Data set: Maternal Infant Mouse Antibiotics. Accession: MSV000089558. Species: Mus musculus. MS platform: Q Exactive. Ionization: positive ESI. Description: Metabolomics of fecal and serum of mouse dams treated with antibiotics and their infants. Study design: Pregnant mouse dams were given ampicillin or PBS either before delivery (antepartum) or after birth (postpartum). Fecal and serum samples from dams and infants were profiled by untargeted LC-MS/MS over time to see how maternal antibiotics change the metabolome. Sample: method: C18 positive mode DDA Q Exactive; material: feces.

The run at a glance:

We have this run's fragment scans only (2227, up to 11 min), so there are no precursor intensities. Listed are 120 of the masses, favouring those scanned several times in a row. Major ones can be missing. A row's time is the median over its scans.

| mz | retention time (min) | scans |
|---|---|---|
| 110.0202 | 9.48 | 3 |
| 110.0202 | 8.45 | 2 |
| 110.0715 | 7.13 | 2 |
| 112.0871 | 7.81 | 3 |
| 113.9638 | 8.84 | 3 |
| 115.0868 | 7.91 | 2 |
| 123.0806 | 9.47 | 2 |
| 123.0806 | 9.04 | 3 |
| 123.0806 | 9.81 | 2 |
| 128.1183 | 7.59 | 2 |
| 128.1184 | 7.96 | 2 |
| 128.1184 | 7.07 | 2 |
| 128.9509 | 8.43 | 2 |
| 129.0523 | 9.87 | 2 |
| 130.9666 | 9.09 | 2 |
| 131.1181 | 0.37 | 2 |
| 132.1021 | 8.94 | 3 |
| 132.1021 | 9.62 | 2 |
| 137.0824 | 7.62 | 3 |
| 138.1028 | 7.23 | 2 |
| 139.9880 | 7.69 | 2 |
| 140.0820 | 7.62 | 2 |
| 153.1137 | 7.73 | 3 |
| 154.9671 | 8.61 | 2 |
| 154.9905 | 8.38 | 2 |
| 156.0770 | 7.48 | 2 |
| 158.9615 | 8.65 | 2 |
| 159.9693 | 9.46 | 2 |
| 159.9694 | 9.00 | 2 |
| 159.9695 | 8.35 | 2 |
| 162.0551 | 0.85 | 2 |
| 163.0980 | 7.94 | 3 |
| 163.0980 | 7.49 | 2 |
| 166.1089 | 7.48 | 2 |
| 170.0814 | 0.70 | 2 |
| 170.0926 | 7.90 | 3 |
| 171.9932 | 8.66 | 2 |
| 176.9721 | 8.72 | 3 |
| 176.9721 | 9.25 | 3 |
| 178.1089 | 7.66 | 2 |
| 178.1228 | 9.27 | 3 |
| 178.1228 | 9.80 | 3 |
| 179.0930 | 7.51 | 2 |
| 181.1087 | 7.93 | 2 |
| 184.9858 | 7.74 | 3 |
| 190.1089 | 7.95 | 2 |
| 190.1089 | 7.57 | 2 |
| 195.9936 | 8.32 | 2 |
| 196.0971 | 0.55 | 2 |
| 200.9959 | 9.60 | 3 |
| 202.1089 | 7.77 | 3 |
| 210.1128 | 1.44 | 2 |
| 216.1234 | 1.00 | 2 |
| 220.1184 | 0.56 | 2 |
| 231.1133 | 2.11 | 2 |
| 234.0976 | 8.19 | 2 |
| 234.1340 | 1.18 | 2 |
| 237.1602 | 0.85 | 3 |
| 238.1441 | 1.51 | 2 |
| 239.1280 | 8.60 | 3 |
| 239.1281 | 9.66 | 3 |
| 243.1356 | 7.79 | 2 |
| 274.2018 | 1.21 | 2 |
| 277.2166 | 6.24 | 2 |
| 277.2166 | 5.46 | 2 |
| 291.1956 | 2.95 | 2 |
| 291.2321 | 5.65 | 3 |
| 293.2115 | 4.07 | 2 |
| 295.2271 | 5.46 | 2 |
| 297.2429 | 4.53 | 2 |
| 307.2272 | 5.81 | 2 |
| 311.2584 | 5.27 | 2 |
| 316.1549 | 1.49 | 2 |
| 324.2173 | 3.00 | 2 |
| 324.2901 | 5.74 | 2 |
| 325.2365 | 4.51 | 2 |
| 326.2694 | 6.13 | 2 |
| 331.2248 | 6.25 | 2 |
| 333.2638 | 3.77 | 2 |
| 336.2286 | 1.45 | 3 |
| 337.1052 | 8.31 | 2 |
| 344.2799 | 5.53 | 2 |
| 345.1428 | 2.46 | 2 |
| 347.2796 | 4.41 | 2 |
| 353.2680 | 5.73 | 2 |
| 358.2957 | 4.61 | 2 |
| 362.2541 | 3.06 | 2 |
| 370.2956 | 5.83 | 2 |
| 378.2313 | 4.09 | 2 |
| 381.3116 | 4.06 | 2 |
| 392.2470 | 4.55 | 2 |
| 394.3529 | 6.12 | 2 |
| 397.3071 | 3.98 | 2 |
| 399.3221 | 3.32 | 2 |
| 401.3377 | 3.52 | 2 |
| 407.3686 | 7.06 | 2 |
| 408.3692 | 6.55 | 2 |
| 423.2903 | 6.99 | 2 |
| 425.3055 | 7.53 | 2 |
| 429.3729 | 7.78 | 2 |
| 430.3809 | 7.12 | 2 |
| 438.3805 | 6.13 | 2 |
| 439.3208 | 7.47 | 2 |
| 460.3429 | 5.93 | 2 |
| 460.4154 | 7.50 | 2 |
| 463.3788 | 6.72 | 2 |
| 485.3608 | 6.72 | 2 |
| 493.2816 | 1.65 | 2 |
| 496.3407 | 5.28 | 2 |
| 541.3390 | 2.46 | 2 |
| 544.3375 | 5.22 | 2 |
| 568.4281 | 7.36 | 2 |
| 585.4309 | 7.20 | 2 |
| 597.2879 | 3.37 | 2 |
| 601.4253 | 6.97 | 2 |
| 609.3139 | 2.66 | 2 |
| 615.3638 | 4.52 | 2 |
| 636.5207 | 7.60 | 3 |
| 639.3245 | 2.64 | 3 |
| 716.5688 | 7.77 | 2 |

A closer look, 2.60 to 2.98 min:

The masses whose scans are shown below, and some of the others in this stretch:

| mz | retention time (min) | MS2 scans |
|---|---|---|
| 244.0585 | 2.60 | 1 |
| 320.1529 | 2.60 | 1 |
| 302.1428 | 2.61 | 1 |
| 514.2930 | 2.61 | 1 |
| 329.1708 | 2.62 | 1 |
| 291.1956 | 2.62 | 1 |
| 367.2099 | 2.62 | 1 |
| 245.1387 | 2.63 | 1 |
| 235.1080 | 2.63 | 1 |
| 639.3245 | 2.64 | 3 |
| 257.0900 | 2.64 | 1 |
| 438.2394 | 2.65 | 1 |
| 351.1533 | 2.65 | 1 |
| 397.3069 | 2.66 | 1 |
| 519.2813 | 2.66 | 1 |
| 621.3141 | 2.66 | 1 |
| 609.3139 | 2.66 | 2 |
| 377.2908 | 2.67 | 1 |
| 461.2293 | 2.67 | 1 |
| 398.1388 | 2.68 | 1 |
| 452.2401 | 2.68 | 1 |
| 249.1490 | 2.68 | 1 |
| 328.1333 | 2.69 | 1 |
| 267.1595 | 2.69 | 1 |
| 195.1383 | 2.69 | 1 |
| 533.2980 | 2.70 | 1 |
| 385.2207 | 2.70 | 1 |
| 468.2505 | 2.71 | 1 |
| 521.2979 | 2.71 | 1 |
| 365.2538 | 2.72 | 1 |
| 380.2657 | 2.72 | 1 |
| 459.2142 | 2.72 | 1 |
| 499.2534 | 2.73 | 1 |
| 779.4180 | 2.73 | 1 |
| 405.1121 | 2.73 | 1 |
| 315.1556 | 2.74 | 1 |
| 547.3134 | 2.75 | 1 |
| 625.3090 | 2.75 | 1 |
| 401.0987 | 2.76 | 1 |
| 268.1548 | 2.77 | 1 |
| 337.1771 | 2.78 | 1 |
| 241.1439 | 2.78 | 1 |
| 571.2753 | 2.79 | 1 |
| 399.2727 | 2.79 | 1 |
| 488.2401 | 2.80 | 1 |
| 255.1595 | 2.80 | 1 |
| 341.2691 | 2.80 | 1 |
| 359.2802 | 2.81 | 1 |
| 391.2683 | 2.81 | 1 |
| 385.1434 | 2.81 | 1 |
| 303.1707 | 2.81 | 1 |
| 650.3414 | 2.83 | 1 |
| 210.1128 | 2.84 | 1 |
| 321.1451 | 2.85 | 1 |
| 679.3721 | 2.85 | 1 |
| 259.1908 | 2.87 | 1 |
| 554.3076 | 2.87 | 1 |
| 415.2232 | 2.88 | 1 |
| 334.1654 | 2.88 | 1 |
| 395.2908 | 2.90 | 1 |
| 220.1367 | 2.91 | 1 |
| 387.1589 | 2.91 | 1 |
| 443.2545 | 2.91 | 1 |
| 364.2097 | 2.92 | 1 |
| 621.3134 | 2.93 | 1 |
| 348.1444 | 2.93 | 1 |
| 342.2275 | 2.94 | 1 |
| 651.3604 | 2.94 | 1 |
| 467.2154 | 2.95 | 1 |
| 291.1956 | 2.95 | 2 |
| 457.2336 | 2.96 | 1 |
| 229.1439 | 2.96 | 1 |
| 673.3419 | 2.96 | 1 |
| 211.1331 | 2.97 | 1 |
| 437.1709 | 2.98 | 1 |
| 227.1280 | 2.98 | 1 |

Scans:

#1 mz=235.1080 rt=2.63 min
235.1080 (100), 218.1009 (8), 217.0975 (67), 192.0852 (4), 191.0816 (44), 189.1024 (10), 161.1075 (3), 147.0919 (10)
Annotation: Tentatively 4-(2-hydroxyethyl)-6,7-dimethyl-1H-quinoxaline-2,3-dione, Cc1cc2[nH]c(=O)c(=O)n(CCO)c2cc1C (C12H14N2O3, [M+H]+).
Fragment ions:
m/z 147.0919 C9H11N2+ (loss of C3H4O3)
m/z 161.1075 C10H13N2+ (loss of C2H2O3)
m/z 189.1024 C11H13N2O+ (loss of CH2O2)
m/z 191.0816 C10H11N2O2+ (loss of C2H4O)
m/z 217.0975 C12H13N2O2+ (loss of H2O)
m/z 235.1080 precursor
Structure candidates for C12H14N2O3 [M+H]+, most likely first:
4-(2-hydroxyethyl)-6,7-dimethyl-1H-quinoxaline-2,3-dione, Cc1cc2[nH]c(=O)c(=O)n(CCO)c2cc1C: 0.56
not listed: 0.44

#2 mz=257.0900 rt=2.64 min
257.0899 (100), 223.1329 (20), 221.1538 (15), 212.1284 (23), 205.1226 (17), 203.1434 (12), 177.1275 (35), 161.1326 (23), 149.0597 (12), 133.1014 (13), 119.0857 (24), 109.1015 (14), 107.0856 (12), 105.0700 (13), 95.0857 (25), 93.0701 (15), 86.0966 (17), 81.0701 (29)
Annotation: Elutes with scan 1, and together they fit one molecule, C12H14N2O3, as [M+H]+ there and [M+Na]+ here. The ion is then C12H14N2NaO3+.
Fragment ions:
m/z 81.0701 C6H9+ (loss of C6H5N2NaO3)
m/z 93.0701 C7H9+ (loss of C5H5N2NaO3)
m/z 95.0857 C7H11+ (loss of C5H3N2NaO3)
m/z 105.0700 C8H9+ (loss of C4H5N2NaO3)
m/z 107.0856 C8H11+ (loss of C4H3N2NaO3)
m/z 109.1015 C8H13+ (loss of C4HN2NaO3)
m/z 119.0857 C9H11+ (loss of C3H3N2NaO3)
m/z 149.0597 C9H9O2+ (loss of C3H5N2NaO)
m/z 257.0899 precursor

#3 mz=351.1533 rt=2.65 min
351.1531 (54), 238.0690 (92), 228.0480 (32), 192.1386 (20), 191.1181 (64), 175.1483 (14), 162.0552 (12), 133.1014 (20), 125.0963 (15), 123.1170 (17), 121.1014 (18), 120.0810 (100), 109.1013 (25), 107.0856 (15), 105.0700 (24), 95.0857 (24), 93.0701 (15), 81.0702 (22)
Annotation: C15H24N2NaO6+; most likely C15H24N2O6 as [M+Na]+. No structure assigned. This ion alone may not settle the call.
Fragment ions:
m/z 81.0702 C6H9+
m/z 93.0701 C7H9+
m/z 95.0857 C7H11+
m/z 105.0700 C8H9+
m/z 107.0856 C8H11+
m/z 109.1013 C8H13+
m/z 120.0810 C8H10N+
m/z 123.1170 C9H15+
m/z 125.0963 C8H13O+
m/z 162.0552 C9H8NO2+
m/z 175.1483 C13H19+ (loss of C2H5N2NaO6)
m/z 191.1181 C11H15N2O+ (loss of C4H9NaO5)
m/z 192.1386 C12H18NO+ (loss of C3H6NNaO5)
m/z 228.0480 C7H11NNaO6+ (loss of C8H13N)
m/z 238.0690 C9H13NNaO5+ (loss of C6H11NO)
m/z 351.1531 precursor

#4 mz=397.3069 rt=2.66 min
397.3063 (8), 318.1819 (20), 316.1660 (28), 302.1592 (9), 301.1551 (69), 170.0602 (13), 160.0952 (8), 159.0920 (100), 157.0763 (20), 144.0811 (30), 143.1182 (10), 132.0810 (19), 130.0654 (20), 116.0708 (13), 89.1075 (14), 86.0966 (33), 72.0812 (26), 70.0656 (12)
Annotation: C22H41N2O4+; most likely C22H40N2O4 as [M+H]+. No structure assigned. A better scan would help confirm this.
Fragment ions:
m/z 70.0656 C4H8N+
m/z 72.0812 C4H10N+
m/z 86.0966 C5H12N+
m/z 89.1075 C4H13N2+
m/z 116.0708 C5H10NO2+
m/z 130.0654 C9H8N+
m/z 132.0810 C9H10N+
m/z 143.1182 C7H15N2O+
m/z 144.0811 C10H10N+
m/z 157.0763 C10H9N2+
m/z 159.0920 C10H11N2+
m/z 170.0602 C11H8NO+
m/z 397.3063 precursor

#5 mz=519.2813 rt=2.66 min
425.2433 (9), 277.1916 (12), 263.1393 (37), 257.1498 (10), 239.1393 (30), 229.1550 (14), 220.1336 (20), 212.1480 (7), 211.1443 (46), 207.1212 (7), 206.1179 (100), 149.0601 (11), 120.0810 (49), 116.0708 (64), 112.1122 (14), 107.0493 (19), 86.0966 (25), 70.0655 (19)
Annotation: C26H39N4O7+; most likely C26H38N4O7 as [M+H]+. No structure assigned.
Fragment ions:
m/z 70.0655 C4H8N+
m/z 86.0966 C5H12N+
m/z 107.0493 C7H7O+
m/z 112.1122 C7H14N+
m/z 116.0708 C5H10NO2+
m/z 120.0810 C8H10N+
m/z 149.0601 C9H9O2+
m/z 206.1179 C12H16NO2+
m/z 211.1443 C11H19N2O2+
m/z 220.1336 C13H18NO2+
m/z 229.1550 C11H21N2O3+
m/z 239.1393 C12H19N2O3+
m/z 257.1498 C12H21N2O4+
m/z 263.1393 C14H19N2O3+
m/z 277.1916 C16H25N2O2+
m/z 425.2433 C25H33N2O4+ (loss of CH6N2O3)

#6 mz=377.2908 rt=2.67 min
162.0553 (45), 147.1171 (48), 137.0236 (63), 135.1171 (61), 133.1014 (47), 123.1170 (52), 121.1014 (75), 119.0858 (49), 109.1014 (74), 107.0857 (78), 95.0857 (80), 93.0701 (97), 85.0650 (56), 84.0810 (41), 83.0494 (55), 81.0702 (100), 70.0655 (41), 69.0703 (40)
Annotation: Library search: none. No confident formula. Small ions: 147.1171 C11H15+, 123.1170 C9H15+, 119.0858 C9H11+, 109.1014 C8H13+, 107.0857 C8H11+, 95.0857 C7H11+, 93.0701 C7H9+, 85.0650 C5H9O+, 84.0810 C5H10N+, 83.0494 C5H7O+, 81.0702 C6H9+, 70.0655 C4H8N+, 69.0703 C5H9+.

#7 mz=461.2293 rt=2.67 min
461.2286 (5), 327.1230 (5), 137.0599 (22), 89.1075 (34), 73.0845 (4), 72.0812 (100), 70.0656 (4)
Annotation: Tentative composition C24H33N2O7+. This ion alone may not settle the call.
Fragment ions:
m/z 70.0656 C4H8N+
m/z 72.0812 C4H10N+
m/z 89.1075 C4H13N2+
m/z 137.0599 C8H9O2+
m/z 327.1230 C19H19O5+ (loss of C5H14N2O2)
m/z 461.2286 precursor

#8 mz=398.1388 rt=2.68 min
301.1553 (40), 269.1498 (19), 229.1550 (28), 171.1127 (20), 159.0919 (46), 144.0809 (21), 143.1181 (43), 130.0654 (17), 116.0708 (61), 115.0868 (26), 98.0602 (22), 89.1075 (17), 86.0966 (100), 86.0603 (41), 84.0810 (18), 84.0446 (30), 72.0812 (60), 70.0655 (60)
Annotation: Tentative composition C17H24N3O6S+.
Fragment ions:
m/z 70.0655 C4H8N+
m/z 72.0812 C4H10N+
m/z 84.0446 C4H6NO+
m/z 84.0810 C5H10N+
m/z 86.0603 C4H8NO+
m/z 86.0966 C5H12N+
m/z 89.1075 C4H13N2+
m/z 98.0602 C5H8NO+
m/z 115.0868 C5H11N2O+
m/z 116.0708 C5H10NO2+
m/z 130.0654 C9H8N+
m/z 143.1181 C7H15N2O+
m/z 144.0809 C10H10N+
m/z 159.0919 C10H11N2+
m/z 171.1127 C8H15N2O2+
m/z 229.1550 C11H21N2O3+ (loss of C6H3NO3S)
m/z 269.1498 C13H21N2O4+ (loss of C4H3NO2S)
m/z 301.1553 C17H21N2O3+ (loss of H3NO3S)

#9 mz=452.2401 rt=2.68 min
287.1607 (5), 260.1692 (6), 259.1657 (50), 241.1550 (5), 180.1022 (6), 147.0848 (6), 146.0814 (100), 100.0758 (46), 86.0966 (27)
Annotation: C22H34N3O7+; most likely C22H33N3O7 as [M+H]+. No structure assigned.
Fragment ions:
m/z 86.0966 C5H12N+
m/z 100.0758 C5H10NO+
m/z 146.0814 C6H12NO3+
m/z 180.1022 C10H14NO2+
m/z 241.1550 C12H21N2O3+
m/z 259.1657 C12H23N2O4+ (loss of C10H11NO3)
m/z 287.1607 C13H23N2O5+ (loss of C9H11NO2)

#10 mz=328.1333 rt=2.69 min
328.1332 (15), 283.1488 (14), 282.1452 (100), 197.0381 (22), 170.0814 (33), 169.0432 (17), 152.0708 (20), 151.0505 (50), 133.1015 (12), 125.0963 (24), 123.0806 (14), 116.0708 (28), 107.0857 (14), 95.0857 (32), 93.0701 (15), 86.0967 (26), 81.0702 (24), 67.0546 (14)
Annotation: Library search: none. Ranked ion formulas (unconfirmed): C14H22N3O4S+, score 0.23. Small ions: 170.0814 C8H12NO3+, 152.0708 C8H10NO2+, 125.0963 C8H13O+, 123.0806 C8H11O+, 116.0708 C5H10NO2+, 107.0857 C8H11+, 95.0857 C7H11+, 93.0701 C7H9+, 86.0967 C5H12N+, 81.0702 C6H9+, 67.0546 C5H7+.

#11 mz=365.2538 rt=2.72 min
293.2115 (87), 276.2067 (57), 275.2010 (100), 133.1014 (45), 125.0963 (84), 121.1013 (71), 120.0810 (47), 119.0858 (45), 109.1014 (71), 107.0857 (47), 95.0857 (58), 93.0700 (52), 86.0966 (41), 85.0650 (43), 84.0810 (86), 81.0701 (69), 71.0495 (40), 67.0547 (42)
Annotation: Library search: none. No confident formula. Small ions: 125.0963 C8H13O+, 120.0810 C8H10N+, 119.0858 C9H11+, 109.1014 C8H13+, 107.0857 C8H11+, 95.0857 C7H11+, 93.0700 C7H9+, 86.0966 C5H12N+, 85.0650 C5H9O+, 84.0810 C5H10N+, 81.0701 C6H9+, 71.0495 C4H7O+, 67.0547 C5H7+.

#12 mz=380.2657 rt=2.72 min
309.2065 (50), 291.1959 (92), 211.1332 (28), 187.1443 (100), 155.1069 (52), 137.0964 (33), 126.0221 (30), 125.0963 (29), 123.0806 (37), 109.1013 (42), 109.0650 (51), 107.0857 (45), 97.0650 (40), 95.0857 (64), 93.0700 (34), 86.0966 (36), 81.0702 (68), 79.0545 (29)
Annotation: Tentative composition C18H38NO7+.
Fragment ions:
m/z 79.0545 C6H7+
m/z 81.0702 C6H9+
m/z 93.0700 C7H9+
m/z 95.0857 C7H11+
m/z 97.0650 C6H9O+
m/z 107.0857 C8H11+
m/z 109.0650 C7H9O+
m/z 109.1013 C8H13+
m/z 123.0806 C8H11O+
m/z 125.0963 C8H13O+
m/z 137.0964 C9H13O+
m/z 155.1069 C9H15O2+
m/z 291.1959 C18H27O3+
m/z 309.2065 C18H29O4+

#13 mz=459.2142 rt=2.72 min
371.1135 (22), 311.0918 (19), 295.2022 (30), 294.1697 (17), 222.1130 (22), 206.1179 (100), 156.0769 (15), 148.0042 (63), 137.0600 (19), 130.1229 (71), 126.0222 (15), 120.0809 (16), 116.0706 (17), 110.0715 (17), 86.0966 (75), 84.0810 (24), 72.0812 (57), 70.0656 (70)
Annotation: Tentative composition C24H31N2O7+. This ion alone may not settle the call.
Fragment ions:
m/z 70.0656 C4H8N+
m/z 72.0812 C4H10N+
m/z 84.0810 C5H10N+
m/z 86.0966 C5H12N+
m/z 116.0706 C5H10NO2+
m/z 120.0809 C8H10N+
m/z 130.1229 C7H16NO+
m/z 137.0600 C8H9O2+
m/z 206.1179 C12H16NO2+
m/z 222.1130 C12H16NO3+
m/z 294.1697 C16H24NO4+ (loss of C8H7NO3)
m/z 295.2022 C16H27N2O3+ (loss of C8H4O4)
m/z 311.0918 C18H15O5+ (loss of C6H16N2O2)
m/z 371.1135 C20H19O7+ (loss of C4H12N2)

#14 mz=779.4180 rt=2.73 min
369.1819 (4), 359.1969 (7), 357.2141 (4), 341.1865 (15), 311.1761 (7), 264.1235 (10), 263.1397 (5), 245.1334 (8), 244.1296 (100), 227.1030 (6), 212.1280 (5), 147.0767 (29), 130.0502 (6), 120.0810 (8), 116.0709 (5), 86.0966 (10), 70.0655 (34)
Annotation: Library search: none. No confident formula. Small ions: 147.0767 C5H11N2O3+, 130.0502 C5H8NO3+, 120.0810 C8H10N+, 116.0709 C5H10NO2+, 86.0966 C5H12N+, 70.0655 C4H8N+.

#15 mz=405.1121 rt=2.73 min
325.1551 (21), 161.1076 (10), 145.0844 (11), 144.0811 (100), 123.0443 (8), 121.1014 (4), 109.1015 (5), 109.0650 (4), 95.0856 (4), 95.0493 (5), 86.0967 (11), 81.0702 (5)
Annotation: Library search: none. Ranked ion formulas (unconfirmed): C19H21N2O6S+, score 0.81. The first would be C19H20N2O6S as [M+H]+. Assuming C19H21N2O6S+: assigned ions: 325.1551 C19H21N2O3+, 161.1076 C10H13N2+, 144.0811 C10H10N+, 123.0443 C7H7O2+, 109.1015 C8H13+, 109.0650 C7H9O+, 95.0856 C7H11+, 95.0493 C6H7O+, 86.0967 C5H12N+, 81.0702 C6H9+. Neutral losses: SO3 to 325.1551.

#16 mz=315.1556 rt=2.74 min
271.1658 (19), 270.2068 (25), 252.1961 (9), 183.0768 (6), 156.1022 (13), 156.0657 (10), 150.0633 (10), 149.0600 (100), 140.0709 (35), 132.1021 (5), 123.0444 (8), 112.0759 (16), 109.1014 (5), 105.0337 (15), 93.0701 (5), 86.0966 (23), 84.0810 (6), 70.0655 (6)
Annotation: Tentative composition C14H23N2O6+.
Fragment ions:
m/z 70.0655 C4H8N+
m/z 84.0810 C5H10N+
m/z 86.0966 C5H12N+
m/z 93.0701 C7H9+
m/z 105.0337 C7H5O+
m/z 109.1014 C8H13+
m/z 112.0759 C6H10NO+
m/z 123.0444 C7H7O2+ (loss of C7H16N2O4)
m/z 132.1021 C6H14NO2+ (loss of C8H9NO4)
m/z 140.0709 C7H10NO2+ (loss of C7H13NO4)
m/z 149.0600 C9H9O2+ (loss of C5H14N2O4)
m/z 156.0657 C7H10NO3+ (loss of C7H13NO3)
m/z 156.1022 C8H14NO2+ (loss of C6H9NO4)
m/z 183.0768 C8H11N2O3+ (loss of C6H12O3)
m/z 271.1658 C13H23N2O4+ (loss of CO2)

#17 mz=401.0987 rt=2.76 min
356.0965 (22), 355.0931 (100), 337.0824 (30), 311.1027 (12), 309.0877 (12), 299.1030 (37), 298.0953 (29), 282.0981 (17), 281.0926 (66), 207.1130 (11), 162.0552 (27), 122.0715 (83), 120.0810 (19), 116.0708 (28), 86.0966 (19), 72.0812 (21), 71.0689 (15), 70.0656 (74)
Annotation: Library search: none. No confident formula. Neutral losses: CH2O2 to 355.0931, CH2O2 + H2O to 337.0824. Small ions: 122.0715 C6H8N3+, 120.0810 C8H10N+, 116.0708 C5H10NO2+, 86.0966 C5H12N+, 72.0812 C4H10N+, 70.0656 C4H8N+.

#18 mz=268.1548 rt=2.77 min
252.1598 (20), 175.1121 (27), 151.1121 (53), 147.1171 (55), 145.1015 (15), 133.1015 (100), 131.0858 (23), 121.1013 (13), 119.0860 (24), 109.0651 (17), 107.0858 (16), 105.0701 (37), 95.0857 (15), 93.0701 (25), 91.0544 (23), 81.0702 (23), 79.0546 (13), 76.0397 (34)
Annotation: Composition C14H22NO4+; not identified further.
Fragment ions:
m/z 76.0397 C2H6NO2+ (loss of C12H16O2)
m/z 79.0546 C6H7+ (loss of C8H15NO4)
m/z 81.0702 C6H9+ (loss of C8H13NO4)
m/z 91.0544 C7H7+ (loss of C7H15NO4)
m/z 93.0701 C7H9+ (loss of C7H13NO4)
m/z 95.0857 C7H11+ (loss of C7H11NO4)
m/z 105.0701 C8H9+ (loss of C6H13NO4)
m/z 107.0858 C8H11+ (loss of C6H11NO4)
m/z 109.0651 C7H9O+ (loss of C7H13NO3)
m/z 119.0860 C9H11+ (loss of C5H11NO4)
m/z 131.0858 C10H11+ (loss of C4H11NO4)
m/z 145.1015 C11H13+ (loss of C3H9NO4)
m/z 147.1171 C11H15+ (loss of C3H7NO4)
m/z 151.1121 C10H15O+ (loss of C4H7NO3)
m/z 175.1121 C12H15O+ (loss of C2H7NO3)

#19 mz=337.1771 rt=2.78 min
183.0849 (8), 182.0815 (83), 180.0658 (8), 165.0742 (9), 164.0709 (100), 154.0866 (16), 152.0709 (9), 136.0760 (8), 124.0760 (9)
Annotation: Tentative composition C17H25N2O5+. A better scan would help confirm this.
Fragment ions:
m/z 124.0760 C7H10NO+
m/z 136.0760 C8H10NO+
m/z 152.0709 C8H10NO2+ (loss of C9H15NO3)
m/z 154.0866 C8H12NO2+ (loss of C9H13NO3)
m/z 164.0709 C9H10NO2+ (loss of C8H15NO3)
m/z 180.0658 C9H10NO3+ (loss of C8H15NO2)
m/z 182.0815 C9H12NO3+ (loss of C8H13NO2)

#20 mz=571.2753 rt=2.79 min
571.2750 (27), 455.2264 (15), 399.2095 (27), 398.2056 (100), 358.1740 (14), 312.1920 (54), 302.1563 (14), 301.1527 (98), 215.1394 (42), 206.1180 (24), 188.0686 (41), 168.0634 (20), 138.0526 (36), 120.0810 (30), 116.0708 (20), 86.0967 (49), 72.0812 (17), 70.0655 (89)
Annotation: C27H40N4NaO8+; most likely C27H40N4O8 as [M+Na]+. No structure assigned. This ion alone may not settle the call.
Fragment ions:
m/z 70.0655 C4H8N+
m/z 72.0812 C4H10N+
m/z 86.0967 C5H12N+
m/z 116.0708 C5H10NO2+
m/z 120.0810 C8H10N+
m/z 138.0526 C5H9NNaO2+
m/z 168.0634 C6H11NNaO3+
m/z 188.0686 C9H11NNaO2+
m/z 206.1180 C12H16NO2+
m/z 215.1394 C10H19N2O3+
m/z 301.1527 C15H22N2NaO3+
m/z 312.1920 C15H26N3O4+
m/z 358.1740 C17H25N3NaO4+
m/z 398.2056 C20H29N3NaO4+ (loss of C7H11NO4)
m/z 455.2264 C22H32N4NaO5+ (loss of C5H8O3)
m/z 571.2750 precursor

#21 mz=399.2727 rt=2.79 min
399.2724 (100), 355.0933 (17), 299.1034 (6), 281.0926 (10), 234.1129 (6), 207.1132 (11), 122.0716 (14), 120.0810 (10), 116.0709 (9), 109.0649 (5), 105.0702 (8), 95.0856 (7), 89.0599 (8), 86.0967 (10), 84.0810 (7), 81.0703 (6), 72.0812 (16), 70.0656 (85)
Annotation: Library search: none. No confident formula. Small ions: 122.0716 C6H8N3+, 120.0810 C8H10N+, 116.0709 C5H10NO2+, 109.0649 C7H9O+, 105.0702 C8H9+, 95.0856 C7H11+, 89.0599 C4H9O2+, 86.0967 C5H12N+, 84.0810 C5H10N+, 81.0703 C6H9+, 72.0812 C4H10N+, 70.0656 C4H8N+.

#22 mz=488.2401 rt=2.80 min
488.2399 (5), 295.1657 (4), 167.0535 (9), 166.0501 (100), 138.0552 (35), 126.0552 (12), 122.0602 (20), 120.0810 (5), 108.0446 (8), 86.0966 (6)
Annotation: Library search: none. Ranked ion formulas (unconfirmed): C25H34N3O7+, score 0.13. Small ions: 138.0552 C7H8NO2+, 126.0552 C6H8NO2+, 122.0602 C7H8NO+, 120.0810 C8H10N+, 108.0446 C6H6NO+, 86.0966 C5H12N+.

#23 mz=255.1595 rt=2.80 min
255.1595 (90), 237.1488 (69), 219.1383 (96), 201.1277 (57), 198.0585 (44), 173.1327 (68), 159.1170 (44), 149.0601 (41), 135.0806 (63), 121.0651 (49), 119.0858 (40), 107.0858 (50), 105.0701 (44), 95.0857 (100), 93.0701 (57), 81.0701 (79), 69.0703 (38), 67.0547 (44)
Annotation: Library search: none. No confident formula. Neutral losses: H2O to 237.1488, 2 H2O to 219.1383, 3 H2O to 201.1277. Small ions: 135.0806 C9H11O+, 121.0651 C8H9O+, 119.0858 C9H11+, 107.0858 C8H11+, 105.0701 C8H9+, 95.0857 C7H11+, 93.0701 C7H9+, 81.0701 C6H9+, 69.0703 C5H9+, 67.0547 C5H7+.

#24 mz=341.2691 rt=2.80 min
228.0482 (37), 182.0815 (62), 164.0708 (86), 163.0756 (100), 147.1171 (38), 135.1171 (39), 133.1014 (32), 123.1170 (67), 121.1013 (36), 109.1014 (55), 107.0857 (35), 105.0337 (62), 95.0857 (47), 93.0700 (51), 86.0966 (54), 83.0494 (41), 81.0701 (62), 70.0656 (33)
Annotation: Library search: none. No confident formula. Small ions: 123.1170 C9H15+, 109.1014 C8H13+, 107.0857 C8H11+, 95.0857 C7H11+, 93.0700 C7H9+, 86.0966 C5H12N+, 83.0494 C5H7O+, 81.0701 C6H9+, 70.0656 C4H8N+.

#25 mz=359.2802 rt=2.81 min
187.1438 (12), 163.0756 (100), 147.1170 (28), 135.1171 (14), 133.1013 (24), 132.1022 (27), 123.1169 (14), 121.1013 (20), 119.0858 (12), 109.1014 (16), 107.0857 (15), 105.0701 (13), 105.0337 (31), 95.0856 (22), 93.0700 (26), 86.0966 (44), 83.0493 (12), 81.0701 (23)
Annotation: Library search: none. No confident formula. Small ions: 147.1170 C11H15+, 132.1022 C6H14NO2+, 123.1169 C9H15+, 119.0858 C9H11+, 109.1014 C8H13+, 107.0857 C8H11+, 105.0701 C8H9+, 95.0856 C7H11+, 93.0700 C7H9+, 86.0966 C5H12N+, 83.0493 C5H7O+, 81.0701 C6H9+.

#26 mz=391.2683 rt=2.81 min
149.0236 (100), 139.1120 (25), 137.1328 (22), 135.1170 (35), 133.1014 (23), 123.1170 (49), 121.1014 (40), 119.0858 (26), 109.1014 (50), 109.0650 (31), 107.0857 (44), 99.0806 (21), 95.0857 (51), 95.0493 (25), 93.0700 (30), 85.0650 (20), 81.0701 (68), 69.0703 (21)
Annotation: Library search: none. No confident formula. Small ions: 139.1120 C9H15O+, 137.1328 C10H17+, 123.1170 C9H15+, 119.0858 C9H11+, 109.1014 C8H13+, 109.0650 C7H9O+, 107.0857 C8H11+, 99.0806 C6H11O+, 95.0857 C7H11+, 95.0493 C6H7O+, 93.0700 C7H9+, 85.0650 C5H9O+, 81.0701 C6H9+, 69.0703 C5H9+.

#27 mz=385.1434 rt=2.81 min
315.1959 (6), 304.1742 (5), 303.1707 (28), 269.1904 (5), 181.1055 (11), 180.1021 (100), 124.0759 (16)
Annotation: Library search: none. Ranked ion formulas (unconfirmed): C17H25N2O6S+, score 0.18. Small ions: 124.0759 C7H10NO+.

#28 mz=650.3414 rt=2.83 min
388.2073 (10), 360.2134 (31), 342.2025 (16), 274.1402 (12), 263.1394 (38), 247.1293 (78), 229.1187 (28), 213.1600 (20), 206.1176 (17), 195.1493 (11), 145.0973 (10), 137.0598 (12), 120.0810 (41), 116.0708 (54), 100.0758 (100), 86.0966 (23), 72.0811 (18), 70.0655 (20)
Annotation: C31H48N5O10+; most likely C31H47N5O10 as [M+H]+. No structure assigned.
Fragment ions:
m/z 70.0655 C4H8N+
m/z 72.0811 C4H10N+
m/z 86.0966 C5H12N+
m/z 100.0758 C5H10NO+
m/z 116.0708 C5H10NO2+
m/z 120.0810 C8H10N+
m/z 137.0598 C8H9O2+
m/z 145.0973 C6H13N2O2+
m/z 195.1493 C11H19N2O+
m/z 206.1176 C12H16NO2+
m/z 213.1600 C11H21N2O2+
m/z 229.1187 C10H17N2O4+
m/z 247.1293 C10H19N2O5+
m/z 263.1394 C14H19N2O3+
m/z 274.1402 C11H20N3O5+
m/z 342.2025 C16H28N3O5+
m/z 360.2134 C16H30N3O6+
m/z 388.2073 C17H30N3O7+

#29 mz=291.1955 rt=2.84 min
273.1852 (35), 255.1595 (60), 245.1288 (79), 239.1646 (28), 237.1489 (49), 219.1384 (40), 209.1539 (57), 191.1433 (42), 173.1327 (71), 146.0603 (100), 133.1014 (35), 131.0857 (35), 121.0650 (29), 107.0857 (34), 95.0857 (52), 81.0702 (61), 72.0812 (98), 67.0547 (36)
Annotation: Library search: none. No confident formula. Neutral losses: H2O to 273.1852. Small ions: 173.1327 C13H17+, 131.0857 C10H11+, 121.0650 C8H9O+, 107.0857 C8H11+, 95.0857 C7H11+, 81.0702 C6H9+, 72.0812 C4H10N+, 67.0547 C5H7+.

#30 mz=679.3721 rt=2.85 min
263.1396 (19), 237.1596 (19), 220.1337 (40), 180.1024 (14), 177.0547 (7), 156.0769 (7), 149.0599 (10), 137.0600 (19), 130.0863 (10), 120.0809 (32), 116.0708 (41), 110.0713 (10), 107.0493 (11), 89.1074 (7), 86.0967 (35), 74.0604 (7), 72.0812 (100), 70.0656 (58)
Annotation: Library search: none. No confident formula. Small ions: 156.0769 C6H10N3O2+, 137.0600 C8H9O2+, 130.0863 C6H12NO2+, 120.0809 C8H10N+, 116.0708 C5H10NO2+, 110.0713 C5H8N3+, 107.0493 C7H7O+, 89.1074 C4H13N2+, 86.0967 C5H12N+, 74.0604 C3H8NO+, 72.0812 C4H10N+, 70.0656 C4H8N+.

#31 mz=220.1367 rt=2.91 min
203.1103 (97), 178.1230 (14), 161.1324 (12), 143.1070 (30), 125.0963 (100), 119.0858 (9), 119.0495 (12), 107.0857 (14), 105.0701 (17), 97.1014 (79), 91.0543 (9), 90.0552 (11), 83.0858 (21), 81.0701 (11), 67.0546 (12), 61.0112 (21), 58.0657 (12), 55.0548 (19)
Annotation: Composition C10H22NO2S+; not identified further.
Fragment ions:
m/z 55.0548 C4H7+ (loss of C6H15NO2S)
m/z 58.0657 C3H8N+ (loss of C7H14O2S)
m/z 61.0112 C2H5S+ (loss of C8H17NO2)
m/z 67.0546 C5H7+
m/z 81.0701 C6H9+
m/z 83.0858 C6H11+ (loss of C4H11NO2S)
m/z 90.0552 C3H8NO2+ (loss of C7H14S)
m/z 91.0543 C7H7+
m/z 97.1014 C7H13+ (loss of C3H9NO2S)
m/z 105.0701 C8H9+
m/z 107.0857 C8H11+
m/z 119.0858 C9H11+
m/z 125.0963 C8H13O+
m/z 143.1070 C8H15O2+ (loss of C2H7NS)
m/z 203.1103 C10H19O2S+ (loss of NH3)

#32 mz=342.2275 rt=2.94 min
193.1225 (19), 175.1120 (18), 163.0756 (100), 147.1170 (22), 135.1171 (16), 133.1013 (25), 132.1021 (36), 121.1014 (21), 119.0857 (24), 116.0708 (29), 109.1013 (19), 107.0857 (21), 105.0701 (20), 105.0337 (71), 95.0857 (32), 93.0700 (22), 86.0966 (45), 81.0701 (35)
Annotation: C18H32NO5+; most likely C18H31NO5 as [M+H]+. No structure assigned.
Fragment ions:
m/z 81.0701 C6H9+
m/z 86.0966 C5H12N+
m/z 93.0700 C7H9+
m/z 95.0857 C7H11+
m/z 105.0337 C7H5O+
m/z 105.0701 C8H9+
m/z 107.0857 C8H11+
m/z 109.1013 C8H13+
m/z 116.0708 C5H10NO2+
m/z 119.0857 C9H11+
m/z 132.1021 C6H14NO2+
m/z 147.1170 C11H15+ (loss of C7H17NO5)
m/z 163.0756 C10H11O2+
m/z 175.1120 C12H15O+
m/z 193.1225 C12H17O2+ (loss of C6H15NO3)

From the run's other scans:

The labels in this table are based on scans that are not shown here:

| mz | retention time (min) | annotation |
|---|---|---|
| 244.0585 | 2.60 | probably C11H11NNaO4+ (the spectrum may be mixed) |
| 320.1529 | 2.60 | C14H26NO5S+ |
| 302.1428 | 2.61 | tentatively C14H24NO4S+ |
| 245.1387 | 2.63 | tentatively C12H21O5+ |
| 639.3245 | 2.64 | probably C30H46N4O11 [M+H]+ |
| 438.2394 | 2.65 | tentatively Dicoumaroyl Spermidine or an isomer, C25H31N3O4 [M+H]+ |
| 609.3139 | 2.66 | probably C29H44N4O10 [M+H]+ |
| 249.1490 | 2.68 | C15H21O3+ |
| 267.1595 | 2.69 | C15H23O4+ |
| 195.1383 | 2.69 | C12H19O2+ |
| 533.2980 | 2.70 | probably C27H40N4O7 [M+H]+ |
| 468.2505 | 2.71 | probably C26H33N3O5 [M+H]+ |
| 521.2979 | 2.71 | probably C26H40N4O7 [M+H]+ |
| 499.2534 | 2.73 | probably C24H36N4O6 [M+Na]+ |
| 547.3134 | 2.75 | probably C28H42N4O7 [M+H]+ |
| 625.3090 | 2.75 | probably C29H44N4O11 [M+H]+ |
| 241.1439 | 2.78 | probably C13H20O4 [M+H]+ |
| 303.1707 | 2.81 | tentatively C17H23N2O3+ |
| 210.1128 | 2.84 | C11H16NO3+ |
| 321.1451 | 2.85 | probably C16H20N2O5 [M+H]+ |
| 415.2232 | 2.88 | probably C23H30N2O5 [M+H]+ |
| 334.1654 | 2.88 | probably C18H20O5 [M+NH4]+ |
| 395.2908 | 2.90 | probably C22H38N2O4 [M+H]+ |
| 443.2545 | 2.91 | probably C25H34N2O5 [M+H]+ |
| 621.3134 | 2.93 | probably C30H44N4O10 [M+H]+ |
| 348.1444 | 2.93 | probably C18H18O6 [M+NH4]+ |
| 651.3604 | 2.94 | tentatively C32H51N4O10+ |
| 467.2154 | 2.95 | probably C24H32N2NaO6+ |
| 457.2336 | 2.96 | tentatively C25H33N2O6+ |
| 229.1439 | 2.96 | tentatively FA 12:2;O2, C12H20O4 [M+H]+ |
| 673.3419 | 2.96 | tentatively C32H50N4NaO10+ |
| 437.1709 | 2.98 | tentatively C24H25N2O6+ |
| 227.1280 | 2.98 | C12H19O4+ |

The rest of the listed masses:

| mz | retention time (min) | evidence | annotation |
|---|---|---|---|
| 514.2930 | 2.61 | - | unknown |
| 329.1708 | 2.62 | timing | probably [M+H]+ of the molecule that gives 351.1533 (C15H24N2O6) |
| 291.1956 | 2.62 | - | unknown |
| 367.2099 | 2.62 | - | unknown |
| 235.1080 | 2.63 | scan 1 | tentatively 4-(2-hydroxyethyl)-6,7-dimethyl-1H-quinoxaline-2,3-dione, C12H14N2O3 [M+H]+ |
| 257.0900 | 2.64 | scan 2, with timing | probably [M+Na]+ of the molecule that gives 235.1080 (C12H14N2O3) |
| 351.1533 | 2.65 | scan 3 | probably C15H24N2O6 [M+Na]+ |
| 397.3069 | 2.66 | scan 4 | probably C22H40N2O4 [M+H]+ |
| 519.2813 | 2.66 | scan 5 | probably C26H38N4O7 [M+H]+ |
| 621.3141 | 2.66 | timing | probably [M+H-H2O]+ of the molecule that gives 639.3245 (C30H46N4O11) |
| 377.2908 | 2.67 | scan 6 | unknown |
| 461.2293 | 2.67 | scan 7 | tentatively C24H33N2O7+ |
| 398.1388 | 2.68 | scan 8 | tentatively C17H24N3O6S+ |
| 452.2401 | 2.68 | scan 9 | probably C22H33N3O7 [M+H]+ |
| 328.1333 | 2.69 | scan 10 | unknown |
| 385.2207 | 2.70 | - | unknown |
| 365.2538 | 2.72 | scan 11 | unknown |
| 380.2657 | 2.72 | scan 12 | tentatively C18H38NO7+ |
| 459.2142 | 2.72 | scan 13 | tentatively C24H31N2O7+ |
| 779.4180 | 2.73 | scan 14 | unknown |
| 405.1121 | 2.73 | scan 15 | unknown |
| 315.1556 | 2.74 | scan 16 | tentatively C14H23N2O6+ |
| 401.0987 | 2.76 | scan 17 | unknown |
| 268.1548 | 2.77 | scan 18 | C14H22NO4+ |
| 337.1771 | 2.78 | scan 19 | tentatively C17H25N2O5+ |
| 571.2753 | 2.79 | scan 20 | probably C27H40N4O8 [M+Na]+ |
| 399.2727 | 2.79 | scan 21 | unknown |
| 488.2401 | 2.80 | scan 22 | unknown |
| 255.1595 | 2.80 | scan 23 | unknown |
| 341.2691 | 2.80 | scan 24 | unknown |
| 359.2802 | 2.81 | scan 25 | unknown |
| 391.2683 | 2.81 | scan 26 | unknown |
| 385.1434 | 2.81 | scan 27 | unknown |
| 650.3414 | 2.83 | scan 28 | probably C31H47N5O10 [M+H]+ |
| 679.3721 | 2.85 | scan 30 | unknown |
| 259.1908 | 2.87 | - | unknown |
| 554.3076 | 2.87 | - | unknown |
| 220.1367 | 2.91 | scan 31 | C10H22NO2S+ |
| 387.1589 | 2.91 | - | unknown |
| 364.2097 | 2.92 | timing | probably [M+Na]+ of the molecule that gives 342.2275 (C18H31NO5) |
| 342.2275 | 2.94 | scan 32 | probably C18H31NO5 [M+H]+ |
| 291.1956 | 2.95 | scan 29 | unknown |
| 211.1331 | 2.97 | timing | probably [M+H-H2O]+ of the molecule that gives 229.1439 (tentatively FA 12:2;O2) |

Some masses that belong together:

- At 2.63 min, 2 masses probably come from one molecule, tentatively 4-(2-hydroxyethyl)-6,7-dimethyl-1H-quinoxaline-2,3-dione (C12H14N2O3): 235.1080 [M+H]+ and 257.0900 [M+Na]+.
- At 2.64 min, 2 masses probably come from one molecule, C30H46N4O11: 639.3245 [M+H]+ and 621.3141 [M+H-H2O]+.
- At 2.65 min, 2 masses probably come from one molecule, C15H24N2O6: 351.1533 [M+Na]+ and 329.1708 [M+H]+.
- At 2.94 min, 2 masses probably come from one molecule, C18H31NO5: 342.2275 [M+H]+ and 364.2097 [M+Na]+.
- At 2.96 min, 2 masses probably come from one molecule, tentatively FA 12:2;O2 (C12H20O4): 229.1439 [M+H]+ and 211.1331 [M+H-H2O]+.